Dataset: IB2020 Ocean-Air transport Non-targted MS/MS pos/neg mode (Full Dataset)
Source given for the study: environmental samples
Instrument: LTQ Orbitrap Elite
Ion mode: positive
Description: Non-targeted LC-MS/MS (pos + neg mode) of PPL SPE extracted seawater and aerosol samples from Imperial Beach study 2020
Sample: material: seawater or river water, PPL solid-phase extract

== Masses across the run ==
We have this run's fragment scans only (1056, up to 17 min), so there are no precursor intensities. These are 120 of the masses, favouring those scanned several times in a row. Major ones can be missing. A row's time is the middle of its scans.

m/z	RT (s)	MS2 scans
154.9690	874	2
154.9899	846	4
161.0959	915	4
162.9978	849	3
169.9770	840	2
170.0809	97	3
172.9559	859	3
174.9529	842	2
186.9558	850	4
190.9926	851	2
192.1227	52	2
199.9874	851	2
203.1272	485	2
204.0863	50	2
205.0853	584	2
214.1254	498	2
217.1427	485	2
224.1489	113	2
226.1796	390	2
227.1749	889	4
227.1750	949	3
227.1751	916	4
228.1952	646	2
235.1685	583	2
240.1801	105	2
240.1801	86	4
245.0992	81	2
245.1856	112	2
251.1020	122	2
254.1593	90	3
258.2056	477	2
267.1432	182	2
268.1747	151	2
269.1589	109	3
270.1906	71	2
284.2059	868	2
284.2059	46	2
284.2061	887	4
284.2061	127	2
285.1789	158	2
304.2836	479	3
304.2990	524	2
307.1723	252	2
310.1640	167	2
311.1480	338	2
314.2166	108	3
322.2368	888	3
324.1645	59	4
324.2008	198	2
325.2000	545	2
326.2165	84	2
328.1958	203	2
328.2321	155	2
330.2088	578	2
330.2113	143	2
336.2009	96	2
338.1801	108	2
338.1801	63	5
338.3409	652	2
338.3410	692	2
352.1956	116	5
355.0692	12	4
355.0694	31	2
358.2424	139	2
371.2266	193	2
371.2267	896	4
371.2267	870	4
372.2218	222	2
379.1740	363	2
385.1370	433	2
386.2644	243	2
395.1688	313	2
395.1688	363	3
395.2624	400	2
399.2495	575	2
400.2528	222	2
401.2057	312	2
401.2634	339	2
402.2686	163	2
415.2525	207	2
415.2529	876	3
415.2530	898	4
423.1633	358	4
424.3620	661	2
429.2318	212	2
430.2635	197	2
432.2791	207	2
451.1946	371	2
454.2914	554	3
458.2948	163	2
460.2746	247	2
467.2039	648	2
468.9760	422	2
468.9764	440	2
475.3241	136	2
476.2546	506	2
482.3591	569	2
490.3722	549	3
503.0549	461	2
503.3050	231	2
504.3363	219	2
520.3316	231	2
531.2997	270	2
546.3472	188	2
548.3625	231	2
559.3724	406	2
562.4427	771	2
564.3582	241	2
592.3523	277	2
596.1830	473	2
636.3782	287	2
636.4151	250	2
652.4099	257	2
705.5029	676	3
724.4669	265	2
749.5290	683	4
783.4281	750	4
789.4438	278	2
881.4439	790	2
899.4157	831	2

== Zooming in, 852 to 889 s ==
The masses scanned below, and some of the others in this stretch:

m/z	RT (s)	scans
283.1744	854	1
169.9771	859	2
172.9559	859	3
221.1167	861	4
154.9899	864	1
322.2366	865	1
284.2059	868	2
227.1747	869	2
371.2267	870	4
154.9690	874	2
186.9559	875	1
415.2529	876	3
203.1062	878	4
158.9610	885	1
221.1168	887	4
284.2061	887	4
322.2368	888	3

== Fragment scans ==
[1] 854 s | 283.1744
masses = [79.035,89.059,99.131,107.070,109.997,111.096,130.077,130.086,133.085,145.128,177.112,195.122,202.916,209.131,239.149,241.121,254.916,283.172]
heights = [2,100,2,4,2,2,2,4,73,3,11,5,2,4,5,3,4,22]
Putatively Hexaethylene glycol (C12H26O7, [M+H]+): OCCOCCOCCOCCOCCOCCO. Class: Organooxygen compounds.
Peak assignments:
283.172: C12H27O7+ (precursor)
195.122: C8H19O5+ (piece *OCCOCCOCCOCCO)
177.112: C8H17O4+ (piece *CCOCCOCCOCCO)
133.085: C6H13O3+ (piece *CCOCCOCCO)
89.059: C4H9O2+ (piece *CCOCCO)

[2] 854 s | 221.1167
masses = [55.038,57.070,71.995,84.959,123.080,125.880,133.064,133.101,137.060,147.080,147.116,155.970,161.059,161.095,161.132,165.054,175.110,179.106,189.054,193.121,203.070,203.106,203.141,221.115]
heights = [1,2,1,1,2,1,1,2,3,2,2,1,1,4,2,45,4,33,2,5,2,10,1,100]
Composition C13H17O3+; not identified further.
Peak assignments:
221.115: C13H17O3+ (precursor)
203.106: C13H15O2+
193.121: C12H17O2+
179.106: C11H15O2+
175.110: C12H15O+
165.054: C9H9O3+
161.095: C11H13O+
137.060: C8H9O2+

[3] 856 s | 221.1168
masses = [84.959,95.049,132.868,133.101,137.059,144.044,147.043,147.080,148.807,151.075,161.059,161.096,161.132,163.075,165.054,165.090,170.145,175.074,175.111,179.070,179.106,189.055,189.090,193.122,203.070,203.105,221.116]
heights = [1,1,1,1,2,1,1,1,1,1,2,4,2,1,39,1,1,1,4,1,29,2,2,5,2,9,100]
Composition C13H17O3+; not identified further.
Peak assignments:
221.116: C13H17O3+ (precursor)
203.105: C13H15O2+
193.122: C12H17O2+
179.106: C11H15O2+
175.111: C12H15O+
165.054: C9H9O3+
161.096: C11H13O+
161.059: C10H9O2+
137.059: C8H9O2+

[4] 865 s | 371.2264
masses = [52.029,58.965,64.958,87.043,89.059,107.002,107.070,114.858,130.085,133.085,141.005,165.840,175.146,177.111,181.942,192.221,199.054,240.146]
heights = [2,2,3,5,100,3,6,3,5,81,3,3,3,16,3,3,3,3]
[M+H]+ of C16H34O9: Octaethylene glycol, OCCOCCOCCOCCOCCOCCOCCOCCO, or an isomer much like it. Class: Organooxygen compounds.
Peak assignments:
177.111: C8H17O4+
133.085: C6H13O3+
107.070: C4H11O3+
89.059: C4H9O2+
87.043: C4H7O2+
Structure candidates for C16H34O9 [M+H]+, most likely first:
46% Octaethylene glycol, OCCOCCOCCOCCOCCOCCOCCOCCO
54% something else

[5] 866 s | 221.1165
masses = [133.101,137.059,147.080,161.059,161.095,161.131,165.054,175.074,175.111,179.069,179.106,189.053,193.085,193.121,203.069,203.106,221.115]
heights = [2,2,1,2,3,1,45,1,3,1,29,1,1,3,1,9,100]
Composition C13H17O3+; not identified further.
Peak assignments:
221.115: C13H17O3+ (precursor)
203.106: C13H15O2+
193.121: C12H17O2+
179.106: C11H15O2+
175.111: C12H15O+
165.054: C9H9O3+
161.095: C11H13O+
161.059: C10H9O2+
137.059: C8H9O2+

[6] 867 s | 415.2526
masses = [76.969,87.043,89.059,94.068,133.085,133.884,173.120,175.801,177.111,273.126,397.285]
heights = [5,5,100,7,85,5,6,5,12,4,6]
[M+H]+ of C18H38O10: Nonaethylene glycol, OCCOCCOCCOCCOCCOCCOCCOCCOCCO, or an isomer much like it. Class: Organooxygen compounds.
Peak assignments:
177.111: C8H17O4+
133.085: C6H13O3+
89.059: C4H9O2+
87.043: C4H7O2+
Structure candidates for C18H38O10 [M+H]+, most likely first:
45% Nonaethylene glycol, OCCOCCOCCOCCOCCOCCOCCOCCOCCO
55% something else

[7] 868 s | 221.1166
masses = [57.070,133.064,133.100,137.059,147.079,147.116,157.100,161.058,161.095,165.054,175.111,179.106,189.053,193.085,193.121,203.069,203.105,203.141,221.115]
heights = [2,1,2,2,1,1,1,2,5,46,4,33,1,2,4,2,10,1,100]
Composition C13H17O3+; not identified further.
Peak assignments:
221.115: C13H17O3+ (precursor)
203.105: C13H15O2+
193.121: C12H17O2+
193.085: C11H13O3+
179.106: C11H15O2+
175.111: C12H15O+
165.054: C9H9O3+
161.095: C11H13O+
137.059: C8H9O2+

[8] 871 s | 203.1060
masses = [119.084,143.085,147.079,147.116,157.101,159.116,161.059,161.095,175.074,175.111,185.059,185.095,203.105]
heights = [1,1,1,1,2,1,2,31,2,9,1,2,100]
Composition C13H15O2+; not identified further.
Peak assignments:
203.105: C13H15O2+ (precursor)
185.095: C13H13O+
175.111: C12H15O+
175.074: C11H11O2+
161.095: C11H13O+
161.059: C10H9O2+
157.101: C12H13+

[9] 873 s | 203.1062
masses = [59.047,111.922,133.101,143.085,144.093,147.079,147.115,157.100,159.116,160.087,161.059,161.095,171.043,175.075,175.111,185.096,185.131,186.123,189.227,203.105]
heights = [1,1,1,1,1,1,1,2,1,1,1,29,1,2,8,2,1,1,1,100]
Composition C13H15O2+; not identified further.
Peak assignments:
203.105: C13H15O2+ (precursor)
175.111: C12H15O+
175.075: C11H11O2+
161.095: C11H13O+
159.116: C12H15+
157.100: C12H13+
133.101: C10H13+

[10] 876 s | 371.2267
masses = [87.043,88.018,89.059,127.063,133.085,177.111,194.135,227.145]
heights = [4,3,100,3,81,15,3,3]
[M+H]+ of C16H34O9: Octaethylene glycol, OCCOCCOCCOCCOCCOCCOCCOCCO, or an isomer much like it. Class: Organooxygen compounds.
Peak assignments:
177.111: C8H17O4+
133.085: C6H13O3+
89.059: C4H9O2+
87.043: C4H7O2+
Structure candidates for C16H34O9 [M+H]+, most likely first:
46% Octaethylene glycol, OCCOCCOCCOCCOCCOCCOCCOCCO
54% something else

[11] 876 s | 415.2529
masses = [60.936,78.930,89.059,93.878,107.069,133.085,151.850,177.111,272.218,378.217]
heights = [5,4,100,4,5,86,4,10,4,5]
[M+H]+ of C18H38O10: Nonaethylene glycol, OCCOCCOCCOCCOCCOCCOCCOCCOCCO, or an isomer much like it.
Peak assignments:
177.111: C8H17O4+
133.085: C6H13O3+
107.069: C4H11O3+
89.059: C4H9O2+
Structure candidates for C18H38O10 [M+H]+, most likely first:
46% Nonaethylene glycol, OCCOCCOCCOCCOCCOCCOCCOCCOCCO
54% something else

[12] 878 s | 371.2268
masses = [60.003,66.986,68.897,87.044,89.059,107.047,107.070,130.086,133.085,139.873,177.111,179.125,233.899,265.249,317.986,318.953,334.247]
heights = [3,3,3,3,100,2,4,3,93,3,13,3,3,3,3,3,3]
[M+H]+ of C16H34O9: Octaethylene glycol, OCCOCCOCCOCCOCCOCCOCCOCCO, or an isomer much like it.
Peak assignments:
177.111: C8H17O4+
133.085: C6H13O3+
107.070: C4H11O3+
89.059: C4H9O2+
Structure candidates for C16H34O9 [M+H]+, most likely first:
46% Octaethylene glycol, OCCOCCOCCOCCOCCOCCOCCOCCO
54% something else

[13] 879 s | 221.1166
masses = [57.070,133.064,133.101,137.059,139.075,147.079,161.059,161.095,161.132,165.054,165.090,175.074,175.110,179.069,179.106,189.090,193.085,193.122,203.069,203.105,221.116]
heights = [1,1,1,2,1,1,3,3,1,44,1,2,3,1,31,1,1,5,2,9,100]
Composition C13H17O3+; not identified further.
Peak assignments:
221.116: C13H17O3+ (precursor)
203.105: C13H15O2+
193.122: C12H17O2+
179.106: C11H15O2+
175.110: C12H15O+
165.054: C9H9O3+
161.095: C11H13O+
161.059: C10H9O2+

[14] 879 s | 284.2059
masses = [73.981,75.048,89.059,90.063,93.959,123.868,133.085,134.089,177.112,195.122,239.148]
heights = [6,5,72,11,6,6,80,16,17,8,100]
Likely formula C12H26O6 ([M+NH4]+, ion C12H30NO6+). Class: Organooxygen compounds.
Peak assignments:
239.148: C10H23O6+
195.122: C8H19O5+
133.085: C6H13O3+
89.059: C4H9O2+
Structure candidates for C12H26O6 [M+NH4]+, most likely first:
33% 3,6,9,12,15-Pentaoxaheptadecan-1-ol, CCOCCOCCOCCOCCOCCO
67% something else

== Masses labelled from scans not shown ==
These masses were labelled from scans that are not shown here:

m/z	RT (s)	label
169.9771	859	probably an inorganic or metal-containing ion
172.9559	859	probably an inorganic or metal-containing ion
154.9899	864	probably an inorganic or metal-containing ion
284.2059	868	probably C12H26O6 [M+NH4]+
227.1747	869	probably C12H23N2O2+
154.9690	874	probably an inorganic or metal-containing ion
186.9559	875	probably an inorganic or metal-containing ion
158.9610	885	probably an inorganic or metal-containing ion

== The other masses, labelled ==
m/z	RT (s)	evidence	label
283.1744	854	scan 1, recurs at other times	putatively Hexaethylene glycol, C12H26O7 [M+H]+, usually a lab contaminant (perhaps background, or a peak's tail)
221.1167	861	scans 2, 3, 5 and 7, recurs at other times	C13H17O3+ (perhaps background, or a peak's tail)
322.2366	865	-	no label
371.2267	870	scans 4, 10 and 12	Octaethylene glycol or an isomer, C16H34O9 [M+H]+, usually a lab contaminant
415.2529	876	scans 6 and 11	Nonaethylene glycol or an isomer, C18H38O10 [M+H]+, usually a lab contaminant
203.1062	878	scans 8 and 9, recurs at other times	C13H15O2+ (perhaps background, or a peak's tail)
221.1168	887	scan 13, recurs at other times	C13H17O3+ (perhaps background, or a peak's tail)
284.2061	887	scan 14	probably C12H26O6 [M+NH4]+
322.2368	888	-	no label